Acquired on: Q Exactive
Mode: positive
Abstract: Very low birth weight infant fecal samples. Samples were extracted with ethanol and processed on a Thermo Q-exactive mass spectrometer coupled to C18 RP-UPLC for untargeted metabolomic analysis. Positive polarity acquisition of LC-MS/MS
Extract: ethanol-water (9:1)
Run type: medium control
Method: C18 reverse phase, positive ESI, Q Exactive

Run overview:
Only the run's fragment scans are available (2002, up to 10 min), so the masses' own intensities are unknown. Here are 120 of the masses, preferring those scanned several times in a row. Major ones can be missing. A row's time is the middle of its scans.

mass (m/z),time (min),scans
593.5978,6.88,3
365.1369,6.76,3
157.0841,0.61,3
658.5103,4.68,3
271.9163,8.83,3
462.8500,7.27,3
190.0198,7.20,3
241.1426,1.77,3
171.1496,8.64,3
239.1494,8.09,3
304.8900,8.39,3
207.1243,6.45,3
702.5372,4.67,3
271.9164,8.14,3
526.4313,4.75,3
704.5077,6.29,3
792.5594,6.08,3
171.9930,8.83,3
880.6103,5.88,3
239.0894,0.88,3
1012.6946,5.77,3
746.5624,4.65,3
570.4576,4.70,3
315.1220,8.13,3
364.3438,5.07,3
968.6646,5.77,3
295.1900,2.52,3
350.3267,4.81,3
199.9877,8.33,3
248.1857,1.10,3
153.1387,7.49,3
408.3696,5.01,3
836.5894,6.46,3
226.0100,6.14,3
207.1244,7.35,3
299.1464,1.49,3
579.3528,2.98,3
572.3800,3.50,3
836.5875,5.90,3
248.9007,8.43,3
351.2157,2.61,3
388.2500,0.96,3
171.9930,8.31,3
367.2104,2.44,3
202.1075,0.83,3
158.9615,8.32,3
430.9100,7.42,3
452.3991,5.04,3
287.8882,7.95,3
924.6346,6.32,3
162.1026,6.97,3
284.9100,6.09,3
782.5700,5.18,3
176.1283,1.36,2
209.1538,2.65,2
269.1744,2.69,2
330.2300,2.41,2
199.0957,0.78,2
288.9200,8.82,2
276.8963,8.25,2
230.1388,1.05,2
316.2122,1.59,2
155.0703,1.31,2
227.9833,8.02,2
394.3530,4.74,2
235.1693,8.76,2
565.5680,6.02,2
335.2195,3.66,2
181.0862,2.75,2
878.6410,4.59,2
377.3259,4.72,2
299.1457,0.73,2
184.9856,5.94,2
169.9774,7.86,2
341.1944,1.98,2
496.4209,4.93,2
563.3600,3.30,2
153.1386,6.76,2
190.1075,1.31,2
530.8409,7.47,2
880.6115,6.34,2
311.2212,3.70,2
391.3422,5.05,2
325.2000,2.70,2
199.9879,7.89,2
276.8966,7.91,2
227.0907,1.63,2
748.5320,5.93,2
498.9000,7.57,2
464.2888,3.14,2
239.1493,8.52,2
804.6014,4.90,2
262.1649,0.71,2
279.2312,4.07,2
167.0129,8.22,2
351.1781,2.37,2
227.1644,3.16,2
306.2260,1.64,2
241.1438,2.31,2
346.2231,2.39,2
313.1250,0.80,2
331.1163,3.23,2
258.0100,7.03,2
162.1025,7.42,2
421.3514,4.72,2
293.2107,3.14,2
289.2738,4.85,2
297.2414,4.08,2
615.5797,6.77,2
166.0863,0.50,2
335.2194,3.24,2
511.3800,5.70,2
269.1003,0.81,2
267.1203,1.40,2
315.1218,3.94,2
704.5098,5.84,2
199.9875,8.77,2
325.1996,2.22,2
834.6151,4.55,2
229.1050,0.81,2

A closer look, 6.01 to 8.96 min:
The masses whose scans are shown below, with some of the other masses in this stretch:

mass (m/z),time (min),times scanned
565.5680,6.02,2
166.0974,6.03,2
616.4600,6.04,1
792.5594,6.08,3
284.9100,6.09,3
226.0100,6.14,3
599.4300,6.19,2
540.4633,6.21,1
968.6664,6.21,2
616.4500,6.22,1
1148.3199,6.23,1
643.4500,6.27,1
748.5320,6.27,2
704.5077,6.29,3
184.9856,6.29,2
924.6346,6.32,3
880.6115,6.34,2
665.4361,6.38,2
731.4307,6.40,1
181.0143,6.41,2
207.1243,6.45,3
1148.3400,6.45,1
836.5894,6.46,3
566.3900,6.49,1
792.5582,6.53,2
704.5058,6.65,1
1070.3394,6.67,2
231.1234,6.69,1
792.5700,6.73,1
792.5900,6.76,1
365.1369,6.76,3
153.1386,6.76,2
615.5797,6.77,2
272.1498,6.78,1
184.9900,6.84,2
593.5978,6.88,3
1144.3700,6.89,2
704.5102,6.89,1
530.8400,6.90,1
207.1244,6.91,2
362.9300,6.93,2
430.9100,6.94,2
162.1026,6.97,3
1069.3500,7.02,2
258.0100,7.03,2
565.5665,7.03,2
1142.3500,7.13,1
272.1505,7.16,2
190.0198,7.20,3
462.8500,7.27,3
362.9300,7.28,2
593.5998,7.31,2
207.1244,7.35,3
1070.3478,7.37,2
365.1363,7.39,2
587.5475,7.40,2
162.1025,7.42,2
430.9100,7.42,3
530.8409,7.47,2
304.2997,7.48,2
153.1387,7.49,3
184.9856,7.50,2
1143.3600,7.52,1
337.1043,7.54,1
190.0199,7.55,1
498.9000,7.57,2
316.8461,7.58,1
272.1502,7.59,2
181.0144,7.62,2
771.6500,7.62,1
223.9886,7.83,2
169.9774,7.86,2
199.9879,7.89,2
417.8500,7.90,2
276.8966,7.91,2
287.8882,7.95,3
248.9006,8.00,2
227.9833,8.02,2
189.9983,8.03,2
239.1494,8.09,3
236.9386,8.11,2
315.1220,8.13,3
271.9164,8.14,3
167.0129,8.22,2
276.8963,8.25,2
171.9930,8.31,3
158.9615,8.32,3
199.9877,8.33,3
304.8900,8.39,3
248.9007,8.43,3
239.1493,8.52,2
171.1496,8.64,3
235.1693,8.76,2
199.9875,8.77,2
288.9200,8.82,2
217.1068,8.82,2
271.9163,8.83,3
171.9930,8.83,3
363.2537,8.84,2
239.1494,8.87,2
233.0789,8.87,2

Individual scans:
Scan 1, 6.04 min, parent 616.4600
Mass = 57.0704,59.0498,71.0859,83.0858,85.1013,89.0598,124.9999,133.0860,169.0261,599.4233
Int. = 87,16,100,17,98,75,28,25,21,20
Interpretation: C30H67NO9P+; most likely C30H63O9P as [M+NH4]+. No structure assigned.
Peaks: m/z 57.0704 C4H9+ | m/z 59.0498 C3H7O+ | m/z 71.0859 C5H11+ | m/z 83.0858 C6H11+ | m/z 85.1013 C6H13+ | m/z 89.0598 C4H9O2+ | m/z 124.9999 C2H6O4P+ | m/z 133.0860 C6H13O3+ | m/z 169.0261 C4H10O5P+

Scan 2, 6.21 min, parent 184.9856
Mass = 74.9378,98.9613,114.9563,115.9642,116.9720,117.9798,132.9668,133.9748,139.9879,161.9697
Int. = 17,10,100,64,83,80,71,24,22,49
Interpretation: Reads as inorganic or metal-containing ion.

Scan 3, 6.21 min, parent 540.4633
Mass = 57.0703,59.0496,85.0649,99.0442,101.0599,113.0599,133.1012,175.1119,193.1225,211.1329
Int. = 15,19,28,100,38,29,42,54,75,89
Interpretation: Tentative composition C32H62NO5+.
Peaks: m/z 57.0703 C4H9+ | m/z 59.0496 C3H7O+ | m/z 85.0649 C5H9O+ | m/z 99.0442 C5H7O2+ | m/z 101.0599 C5H9O2+ | m/z 113.0599 C6H9O2+ | m/z 133.1012 C10H13+ | m/z 175.1119 C12H15O+ | m/z 193.1225 C12H17O2+ | m/z 211.1329 C12H19O3+

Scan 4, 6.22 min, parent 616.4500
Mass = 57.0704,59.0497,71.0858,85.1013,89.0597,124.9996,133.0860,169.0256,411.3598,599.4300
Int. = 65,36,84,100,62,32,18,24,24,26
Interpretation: Tentative composition C30H67NO9P+. This scan alone may not settle the call.
Peaks: m/z 57.0704 C4H9+ | m/z 59.0497 C3H7O+ | m/z 71.0858 C5H11+ | m/z 85.1013 C6H13+ | m/z 89.0597 C4H9O2+ | m/z 124.9996 C2H6O4P+ | m/z 133.0860 C6H13O3+ | m/z 169.0256 C4H10O5P+ | m/z 599.4300 C30H64O9P+ loss of NH3

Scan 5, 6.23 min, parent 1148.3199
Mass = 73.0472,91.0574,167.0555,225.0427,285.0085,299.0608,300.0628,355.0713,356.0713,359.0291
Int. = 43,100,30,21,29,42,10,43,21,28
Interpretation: Reads as siloxane background ion.

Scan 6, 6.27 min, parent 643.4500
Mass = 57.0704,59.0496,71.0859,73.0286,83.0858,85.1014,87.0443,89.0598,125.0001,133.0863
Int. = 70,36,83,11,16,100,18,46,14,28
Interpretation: Tentative composition C32H68O10P+.
Peaks: m/z 57.0704 C4H9+ | m/z 59.0496 C3H7O+ | m/z 71.0859 C5H11+ | m/z 73.0286 C3H5O2+ | m/z 83.0858 C6H11+ | m/z 85.1014 C6H13+ | m/z 87.0443 C4H7O2+ | m/z 89.0598 C4H9O2+ | m/z 125.0001 C2H6O4P+ | m/z 133.0863 C6H13O3+
Chance of each structure for C32H67O10P [M+H]+: bis[2-[2-(2-decoxyethoxy)ethoxy]ethyl] hydrogen phosphate, CCCCCCCCCCOCCOCCOCCOP(=O)(O)OCCOCCOCCOCCCCCCCCCC 0.44 | none of these 0.56

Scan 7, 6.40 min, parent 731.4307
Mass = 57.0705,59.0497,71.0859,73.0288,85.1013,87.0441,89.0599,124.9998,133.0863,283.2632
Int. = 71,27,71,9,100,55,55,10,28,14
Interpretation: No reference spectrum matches. No confident formula. Fragments with one fitting formula: 89.0599 C4H9O2+, 87.0441 C4H7O2+, 85.1013 C6H13+, 73.0288 C3H5O2+, 71.0859 C5H11+, 59.0497 C3H7O+, 57.0705 C4H9+. Possible markers: 89.0599 (polyethylene glycol unit).

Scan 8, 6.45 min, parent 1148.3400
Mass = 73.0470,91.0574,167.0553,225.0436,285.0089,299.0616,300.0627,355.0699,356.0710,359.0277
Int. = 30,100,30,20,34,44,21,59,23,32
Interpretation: Reads as siloxane background ion.

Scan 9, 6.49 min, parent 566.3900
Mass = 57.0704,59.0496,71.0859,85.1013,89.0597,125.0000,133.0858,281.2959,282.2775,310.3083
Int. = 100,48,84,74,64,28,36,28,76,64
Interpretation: Tentative composition C28H56NO10+.
Peaks: m/z 57.0704 C4H9+ | m/z 59.0496 C3H7O+ | m/z 71.0859 C5H11+ | m/z 85.1013 C6H13+ | m/z 89.0597 C4H9O2+ | m/z 133.0858 C6H13O3+ | m/z 282.2775 C18H36NO+

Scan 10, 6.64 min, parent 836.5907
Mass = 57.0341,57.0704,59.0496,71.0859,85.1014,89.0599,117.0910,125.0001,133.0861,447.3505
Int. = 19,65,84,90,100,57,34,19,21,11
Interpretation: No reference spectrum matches. No confident formula. Fragments with one fitting formula: 89.0599 C4H9O2+, 85.1014 C6H13+, 71.0859 C5H11+, 59.0496 C3H7O+, 57.0704 C4H9+, 57.0341 C3H5O+. Possible markers: 89.0599 (polyethylene glycol unit).

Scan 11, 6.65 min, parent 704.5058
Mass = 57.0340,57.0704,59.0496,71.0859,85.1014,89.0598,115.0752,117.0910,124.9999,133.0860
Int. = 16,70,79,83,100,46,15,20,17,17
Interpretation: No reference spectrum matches. No confident formula. Fragments with one fitting formula: 89.0598 C4H9O2+, 85.1014 C6H13+, 71.0859 C5H11+, 59.0496 C3H7O+, 57.0704 C4H9+, 57.0340 C3H5O+. Possible markers: 89.0598 (polyethylene glycol unit).

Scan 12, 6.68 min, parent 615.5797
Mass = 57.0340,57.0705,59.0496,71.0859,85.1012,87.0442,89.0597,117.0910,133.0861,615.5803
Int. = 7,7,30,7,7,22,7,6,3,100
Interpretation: Likely CCCCCCCCCCCCCCCCCC(=O)NCCNC(=O)CCCCCCCCCCCCCCCCC or a close isomer (C38H76N2O2, [M+Na]+). Likely class: Fatty Acyls. Another ion of the same compound would help confirm this.
Peaks: m/z 57.0340 C3H5O+ | m/z 57.0705 C4H9+ | m/z 59.0496 C3H7O+ | m/z 71.0859 C5H11+ | m/z 85.1012 C6H13+ | m/z 87.0442 C4H7O2+ | m/z 117.0910 C6H13O2+ | m/z 615.5803 C38H76N2NaO2+ (precursor)

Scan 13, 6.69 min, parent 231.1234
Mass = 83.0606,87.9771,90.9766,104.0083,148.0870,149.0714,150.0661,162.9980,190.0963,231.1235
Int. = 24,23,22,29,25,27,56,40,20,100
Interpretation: The ion is C12H15N4O+. This scan alone may not settle the call.
Peaks: m/z 83.0606 C4H7N2+ | m/z 148.0870 C8H10N3+ loss of C4H5NO | m/z 149.0714 C8H9N2O+ loss of C4H6N2 | m/z 150.0661 C7H8N3O+ loss of C5H7N | m/z 231.1235 C12H15N4O+ (precursor)

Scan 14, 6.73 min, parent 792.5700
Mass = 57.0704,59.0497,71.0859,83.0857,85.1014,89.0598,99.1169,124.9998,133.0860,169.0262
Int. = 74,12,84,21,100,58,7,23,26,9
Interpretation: Tentatively CCCCCCCCCCOCCOCCOCCOCCOCCOCCOCCOCCOCCOCCOCCOCCOCCOCCO or a related isomer (C38H78O15, [M+NH4]+).
Peaks: m/z 57.0704 C4H9+ | m/z 59.0497 C3H7O+ | m/z 71.0859 C5H11+ | m/z 83.0857 C6H11+ | m/z 85.1014 C6H13+ | m/z 89.0598 C4H9O2+ | m/z 99.1169 C7H15+ | m/z 133.0860 C6H13O3+

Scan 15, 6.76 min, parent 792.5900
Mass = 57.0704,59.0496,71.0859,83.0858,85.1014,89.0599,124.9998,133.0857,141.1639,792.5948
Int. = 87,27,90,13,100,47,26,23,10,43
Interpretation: C44H83NNaO9+; most likely C44H83NO9 as [M+Na]+. No structure assigned. This scan alone may not settle the call.
Peaks: m/z 57.0704 C4H9+ | m/z 59.0496 C3H7O+ | m/z 71.0859 C5H11+ | m/z 83.0858 C6H11+ | m/z 85.1014 C6H13+ | m/z 141.1639 C10H21+ | m/z 792.5948 C44H83NNaO9+ (precursor)

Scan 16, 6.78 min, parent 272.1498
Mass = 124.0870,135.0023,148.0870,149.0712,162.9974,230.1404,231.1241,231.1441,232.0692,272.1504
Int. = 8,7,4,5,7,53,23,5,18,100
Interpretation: Tentative composition C14H18N5O+. Another ion of the same compound would help confirm this.
Peaks: m/z 124.0870 C6H10N3+ | m/z 148.0870 C8H10N3+ | m/z 149.0712 C8H9N2O+ | m/z 230.1404 C12H16N5+ loss of C2H2O | m/z 231.1241 C12H15N4O+ loss of C2H3N | m/z 272.1504 C14H18N5O+ (precursor)

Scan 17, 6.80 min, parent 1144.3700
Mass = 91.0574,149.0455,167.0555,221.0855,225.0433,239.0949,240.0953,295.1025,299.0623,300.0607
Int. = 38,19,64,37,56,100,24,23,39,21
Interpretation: Reads as siloxane background ion.

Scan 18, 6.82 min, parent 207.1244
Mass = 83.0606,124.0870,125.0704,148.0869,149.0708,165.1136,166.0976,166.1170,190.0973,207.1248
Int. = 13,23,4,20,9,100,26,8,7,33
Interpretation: C10H15N4O+; most likely C10H14N4O as [M+H]+. No structure assigned.
Peaks: m/z 83.0606 C4H7N2+ | m/z 124.0870 C6H10N3+ loss of C4H5NO | m/z 125.0704 C6H9N2O+ loss of C4H6N2 | m/z 148.0869 C8H10N3+ loss of C2H5NO | m/z 149.0708 C8H9N2O+ loss of C2H6N2 | m/z 165.1136 C8H13N4+ loss of C2H2O | m/z 166.0976 C8H12N3O+ loss of C2H3N | m/z 190.0973 C10H12N3O+ loss of NH3 | m/z 207.1248 C10H15N4O+ (precursor)

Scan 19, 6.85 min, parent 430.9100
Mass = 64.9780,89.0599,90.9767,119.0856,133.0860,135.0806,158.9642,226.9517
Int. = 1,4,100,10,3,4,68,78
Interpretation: Reads as salt cluster ion.

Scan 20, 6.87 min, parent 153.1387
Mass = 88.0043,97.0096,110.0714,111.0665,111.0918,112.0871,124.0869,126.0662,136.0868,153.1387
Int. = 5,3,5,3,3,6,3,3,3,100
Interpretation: Tentative composition C9H17N2+. This scan alone may not settle the call.

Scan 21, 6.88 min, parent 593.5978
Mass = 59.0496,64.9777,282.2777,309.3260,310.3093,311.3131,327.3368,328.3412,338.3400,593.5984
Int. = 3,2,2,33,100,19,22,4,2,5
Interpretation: Likely CCCCCCCCCCCCCCCCCC(=O)NCCNC(=O)CCCCCCCCCCCCCCCCC or a close isomer (C38H76N2O2, [M+H]+). Likely class: Fatty Acyls.
Peaks: m/z 309.3260 C20H41N2+ | m/z 310.3093 C20H40NO+ | m/z 327.3368 C20H43N2O+ | m/z 593.5984 C38H77N2O2+ (precursor)

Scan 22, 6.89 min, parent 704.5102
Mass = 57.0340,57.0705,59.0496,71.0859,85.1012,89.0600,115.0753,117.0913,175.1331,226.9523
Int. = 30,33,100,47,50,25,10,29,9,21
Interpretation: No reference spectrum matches. Formula candidates: C41H70NO8+ 0.58; C33H76N3O8P2+ 0.09. If right, neutral C41H69NO8, [M+H]+. If C41H70NO8+: assigned product ions: 175.1331 C9H19O3+, 117.0913 C6H13O2+, 115.0753 C6H11O2+, 85.1012 C6H13+, 71.0859 C5H11+, 59.0496 C3H7O+, 57.0705 C4H9+, 57.0340 C3H5O+.

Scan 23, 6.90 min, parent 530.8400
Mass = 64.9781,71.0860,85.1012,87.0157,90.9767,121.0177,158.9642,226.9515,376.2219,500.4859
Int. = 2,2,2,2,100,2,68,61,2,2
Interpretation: Likely salt cluster ion: C5H9O12Cl2Na7K+.

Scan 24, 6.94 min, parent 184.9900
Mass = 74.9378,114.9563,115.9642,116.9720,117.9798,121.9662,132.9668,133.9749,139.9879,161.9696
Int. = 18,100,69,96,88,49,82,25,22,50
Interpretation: Reads as inorganic or metal-containing ion.

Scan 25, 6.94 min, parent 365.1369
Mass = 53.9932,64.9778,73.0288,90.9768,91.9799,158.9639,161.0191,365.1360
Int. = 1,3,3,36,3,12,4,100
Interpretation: Tentative composition C20H22NaO5+. Another ion of the same compound would help confirm this.

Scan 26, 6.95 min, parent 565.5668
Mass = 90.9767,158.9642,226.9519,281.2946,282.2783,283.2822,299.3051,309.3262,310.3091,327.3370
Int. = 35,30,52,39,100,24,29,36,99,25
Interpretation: Likely N-[2-(hexadecanoylamino)ethyl]octadecanamide, CCCCCCCCCCCCCCCCCC(=O)NCCNC(=O)CCCCCCCCCCCCCCC or a close isomer (C36H72N2O2, [M+H]+).
Peaks: m/z 281.2946 C18H37N2+ | m/z 282.2783 C18H36NO+ | m/z 299.3051 C18H39N2O+ | m/z 309.3262 C20H41N2+ | m/z 310.3091 C20H40NO+ | m/z 327.3370 C20H43N2O+

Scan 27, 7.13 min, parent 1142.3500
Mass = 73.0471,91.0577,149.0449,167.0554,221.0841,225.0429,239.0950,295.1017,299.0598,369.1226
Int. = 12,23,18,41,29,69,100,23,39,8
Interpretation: Reads as siloxane background ion.

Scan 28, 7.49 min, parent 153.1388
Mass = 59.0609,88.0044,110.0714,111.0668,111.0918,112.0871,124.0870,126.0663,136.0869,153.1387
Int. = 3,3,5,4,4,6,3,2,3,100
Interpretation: Tentative composition C9H17N2+. This scan alone may not settle the call.

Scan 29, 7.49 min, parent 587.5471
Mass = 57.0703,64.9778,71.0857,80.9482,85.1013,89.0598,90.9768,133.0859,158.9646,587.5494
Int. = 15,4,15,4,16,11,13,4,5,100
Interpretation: Reads as inorganic or metal-containing ion. This scan alone may not settle the call.

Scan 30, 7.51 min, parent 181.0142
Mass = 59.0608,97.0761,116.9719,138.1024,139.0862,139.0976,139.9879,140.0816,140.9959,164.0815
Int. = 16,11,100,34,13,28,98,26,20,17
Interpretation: Likely nickel adduct ion: NiC6H9N3+.

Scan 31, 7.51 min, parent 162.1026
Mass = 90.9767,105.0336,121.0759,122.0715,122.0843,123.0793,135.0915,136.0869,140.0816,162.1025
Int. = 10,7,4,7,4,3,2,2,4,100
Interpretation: The ion is C9H12N3+.
Peaks: m/z 121.0759 C7H9N2+ loss of C2H3N | m/z 122.0715 C6H8N3+ loss of C3H4 | m/z 122.0843 C7H10N2+• | m/z 123.0793 C6H9N3+• | m/z 135.0915 C8H11N2+ loss of HCN | m/z 136.0869 C7H10N3+ loss of C2H2 | m/z 162.1025 C9H12N3+ (precursor)

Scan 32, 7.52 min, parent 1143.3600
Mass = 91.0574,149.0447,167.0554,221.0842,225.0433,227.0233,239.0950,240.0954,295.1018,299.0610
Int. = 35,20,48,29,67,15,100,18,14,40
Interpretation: Reads as siloxane background ion.

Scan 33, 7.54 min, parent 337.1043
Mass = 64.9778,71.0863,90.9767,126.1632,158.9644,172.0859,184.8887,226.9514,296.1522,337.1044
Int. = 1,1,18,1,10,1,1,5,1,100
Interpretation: The ion is C18H18NaO5+. Another ion of the same compound would help confirm this.

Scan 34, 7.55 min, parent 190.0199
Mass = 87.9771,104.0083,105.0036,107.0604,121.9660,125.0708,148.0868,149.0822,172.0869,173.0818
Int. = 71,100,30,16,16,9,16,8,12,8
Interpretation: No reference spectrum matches. No confident formula.

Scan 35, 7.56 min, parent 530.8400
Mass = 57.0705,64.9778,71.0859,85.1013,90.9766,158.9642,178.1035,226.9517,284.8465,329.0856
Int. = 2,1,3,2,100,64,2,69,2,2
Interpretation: Likely salt cluster ion: C5H9O12Cl2Na7K+.

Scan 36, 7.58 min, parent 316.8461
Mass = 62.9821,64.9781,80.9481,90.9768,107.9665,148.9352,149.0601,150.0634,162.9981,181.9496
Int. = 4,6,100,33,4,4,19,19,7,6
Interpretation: Reads as inorganic or metal-containing ion.

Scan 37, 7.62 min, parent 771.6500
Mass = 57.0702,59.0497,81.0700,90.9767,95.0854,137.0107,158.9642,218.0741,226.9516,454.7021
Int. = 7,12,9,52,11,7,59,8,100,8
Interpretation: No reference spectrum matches. No confident formula. Fragments with one fitting formula: 95.0854 C7H11+, 81.0700 C6H9+, 59.0497 C3H7O+, 57.0702 C4H9+.

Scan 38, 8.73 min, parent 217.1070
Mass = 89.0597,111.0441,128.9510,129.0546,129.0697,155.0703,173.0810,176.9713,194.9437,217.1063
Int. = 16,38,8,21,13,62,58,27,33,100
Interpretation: [M+H]+ of C10H16O5; best candidate, uncertain: Lactone G (AA-DEG), O=C1CCCCC(=O)OCCOCCO1.
Peaks: m/z 89.0597 C4H9O2+ | m/z 111.0441 C6H7O2+ | m/z 129.0546 C6H9O3+ loss of C4H8O2 | m/z 155.0703 C8H11O3+ loss of C2H6O2 | m/z 173.0810 C8H13O4+ loss of C2H4O | m/z 217.1063 C10H17O5+ (precursor)
Chance of each structure for C10H16O5 [M+H]+: Lactone G (AA-DEG), O=C1CCCCC(=O)OCCOCCO1 0.58 | none of these 0.42

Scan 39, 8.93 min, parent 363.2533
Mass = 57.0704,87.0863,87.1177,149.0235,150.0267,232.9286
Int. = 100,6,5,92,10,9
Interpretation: Tentatively Diheptyl phthalate, CCCCCCCOC(=O)c1ccccc1C(=O)OCCCCCCC or a related isomer (C22H34O4, [M+H]+).
Peaks: m/z 57.0704 C4H9+ | m/z 87.1177 C6H15+ | m/z 149.0235 C8H5O3+

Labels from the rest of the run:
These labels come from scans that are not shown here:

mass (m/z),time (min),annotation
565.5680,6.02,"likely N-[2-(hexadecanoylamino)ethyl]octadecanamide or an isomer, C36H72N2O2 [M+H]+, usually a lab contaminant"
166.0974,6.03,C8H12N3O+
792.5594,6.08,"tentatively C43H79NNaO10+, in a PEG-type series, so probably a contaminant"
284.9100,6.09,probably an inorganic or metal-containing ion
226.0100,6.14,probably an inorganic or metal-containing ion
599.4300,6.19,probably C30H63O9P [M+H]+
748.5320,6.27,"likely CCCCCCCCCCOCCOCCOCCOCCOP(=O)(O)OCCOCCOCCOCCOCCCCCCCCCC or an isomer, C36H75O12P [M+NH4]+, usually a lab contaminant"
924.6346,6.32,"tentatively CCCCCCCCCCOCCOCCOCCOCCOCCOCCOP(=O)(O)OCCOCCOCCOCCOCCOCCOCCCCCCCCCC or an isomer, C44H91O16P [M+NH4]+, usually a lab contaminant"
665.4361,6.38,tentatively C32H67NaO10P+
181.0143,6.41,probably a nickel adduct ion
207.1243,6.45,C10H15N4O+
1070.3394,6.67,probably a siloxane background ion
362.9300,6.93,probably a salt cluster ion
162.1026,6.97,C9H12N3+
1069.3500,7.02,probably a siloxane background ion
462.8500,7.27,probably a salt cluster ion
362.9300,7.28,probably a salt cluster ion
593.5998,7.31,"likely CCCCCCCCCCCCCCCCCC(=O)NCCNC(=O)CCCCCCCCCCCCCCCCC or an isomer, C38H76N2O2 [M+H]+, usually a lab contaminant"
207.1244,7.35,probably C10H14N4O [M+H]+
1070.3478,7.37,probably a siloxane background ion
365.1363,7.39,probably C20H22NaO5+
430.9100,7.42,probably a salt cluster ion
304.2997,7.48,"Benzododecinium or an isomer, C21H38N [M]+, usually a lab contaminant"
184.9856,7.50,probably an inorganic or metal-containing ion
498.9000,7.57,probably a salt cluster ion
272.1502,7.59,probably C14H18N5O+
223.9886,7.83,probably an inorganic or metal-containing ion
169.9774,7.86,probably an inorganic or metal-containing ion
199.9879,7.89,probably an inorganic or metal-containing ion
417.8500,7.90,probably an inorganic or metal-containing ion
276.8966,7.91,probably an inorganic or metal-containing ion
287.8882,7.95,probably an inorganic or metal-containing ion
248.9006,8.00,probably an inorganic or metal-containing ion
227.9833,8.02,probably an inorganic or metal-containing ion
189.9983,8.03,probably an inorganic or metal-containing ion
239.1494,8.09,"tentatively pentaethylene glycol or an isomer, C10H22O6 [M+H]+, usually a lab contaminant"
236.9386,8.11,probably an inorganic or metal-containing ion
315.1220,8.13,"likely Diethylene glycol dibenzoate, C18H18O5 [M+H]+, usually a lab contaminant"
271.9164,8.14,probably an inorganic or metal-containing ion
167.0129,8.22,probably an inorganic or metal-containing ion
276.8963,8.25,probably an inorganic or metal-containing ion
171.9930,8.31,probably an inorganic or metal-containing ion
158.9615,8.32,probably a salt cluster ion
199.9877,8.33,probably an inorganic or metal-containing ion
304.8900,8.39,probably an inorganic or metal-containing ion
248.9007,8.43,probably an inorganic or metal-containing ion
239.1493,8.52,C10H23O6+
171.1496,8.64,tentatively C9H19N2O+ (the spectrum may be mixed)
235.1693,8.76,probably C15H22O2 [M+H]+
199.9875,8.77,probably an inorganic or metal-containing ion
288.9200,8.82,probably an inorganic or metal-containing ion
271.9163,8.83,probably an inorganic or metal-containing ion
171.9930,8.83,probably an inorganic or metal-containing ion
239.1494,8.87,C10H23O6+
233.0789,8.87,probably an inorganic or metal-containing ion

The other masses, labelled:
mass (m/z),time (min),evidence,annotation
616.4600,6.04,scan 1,probably C30H63O9P [M+NH4]+
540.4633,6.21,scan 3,tentatively C32H62NO5+
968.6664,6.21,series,"likely an ethoxylated polymer, in a series 44.026 Da apart in neutral mass"
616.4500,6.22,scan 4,"tentatively C30H67NO9P+, in a PEG-type series, so probably a contaminant"
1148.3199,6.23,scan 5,probably a siloxane background ion
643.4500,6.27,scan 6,tentatively C32H68O10P+
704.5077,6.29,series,"likely an ethoxylated polymer, in a series 44.026 Da apart in neutral mass"
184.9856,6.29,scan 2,probably an inorganic or metal-containing ion
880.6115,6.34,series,"likely an ethoxylated polymer, in a series 44.026 Da apart in neutral mass"
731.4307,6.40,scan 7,unknown
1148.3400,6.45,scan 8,probably a siloxane background ion
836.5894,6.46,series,"likely an ethoxylated polymer, in a series 44.026 Da apart in neutral mass"
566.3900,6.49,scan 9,tentatively C28H56NO10+
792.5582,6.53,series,"likely an ethoxylated polymer, in a series 44.026 Da apart in neutral mass"
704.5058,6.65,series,"likely an ethoxylated polymer, in a series 44.026 Da apart in neutral mass"
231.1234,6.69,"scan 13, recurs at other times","probably C12H15N4O+ (perhaps background, or a peak's tail)"
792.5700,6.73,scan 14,"tentatively CCCCCCCCCCOCCOCCOCCOCCOCCOCCOCCOCCOCCOCCOCCOCCOCCOCCO or an isomer, C38H78O15 [M+NH4]+, usually a lab contaminant"
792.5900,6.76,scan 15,probably C44H83NO9 [M+Na]+
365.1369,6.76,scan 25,tentatively C20H22NaO5+
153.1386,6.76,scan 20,tentatively C9H17N2+
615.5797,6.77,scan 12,"likely CCCCCCCCCCCCCCCCCC(=O)NCCNC(=O)CCCCCCCCCCCCCCCCC or an isomer, C38H76N2O2 [M+Na]+, usually a lab contaminant"
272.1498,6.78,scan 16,tentatively C14H18N5O+
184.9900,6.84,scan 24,probably an inorganic or metal-containing ion
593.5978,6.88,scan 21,"likely CCCCCCCCCCCCCCCCCC(=O)NCCNC(=O)CCCCCCCCCCCCCCCCC or an isomer, C38H76N2O2 [M+H]+, usually a lab contaminant"
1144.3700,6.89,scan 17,probably a siloxane background ion
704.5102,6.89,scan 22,unknown
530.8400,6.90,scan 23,probably a salt cluster ion
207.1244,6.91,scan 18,probably C10H14N4O [M+H]+
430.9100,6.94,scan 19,probably a salt cluster ion
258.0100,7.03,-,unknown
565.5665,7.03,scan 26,"likely N-[2-(hexadecanoylamino)ethyl]octadecanamide or an isomer, C36H72N2O2 [M+H]+, usually a lab contaminant"
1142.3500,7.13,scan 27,probably a siloxane background ion
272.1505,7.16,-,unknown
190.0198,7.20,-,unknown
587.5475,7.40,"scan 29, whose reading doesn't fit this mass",unknown
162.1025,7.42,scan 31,C9H12N3+
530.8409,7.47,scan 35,probably a salt cluster ion
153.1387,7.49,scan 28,tentatively C9H17N2+
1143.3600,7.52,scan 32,probably a siloxane background ion
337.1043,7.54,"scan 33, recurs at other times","probably C18H18NaO5+ (perhaps background, or a peak's tail)"
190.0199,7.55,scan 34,unknown
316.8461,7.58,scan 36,probably an inorganic or metal-containing ion
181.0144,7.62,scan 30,probably a nickel adduct ion
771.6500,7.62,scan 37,unknown
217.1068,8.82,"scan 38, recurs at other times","tentatively Lactone G (AA-DEG), C10H16O5 [M+H]+, usually a lab contaminant (perhaps background, or a peak's tail)"
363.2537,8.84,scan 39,"tentatively Diheptyl phthalate or an isomer, C22H34O4 [M+H]+, usually a lab contaminant"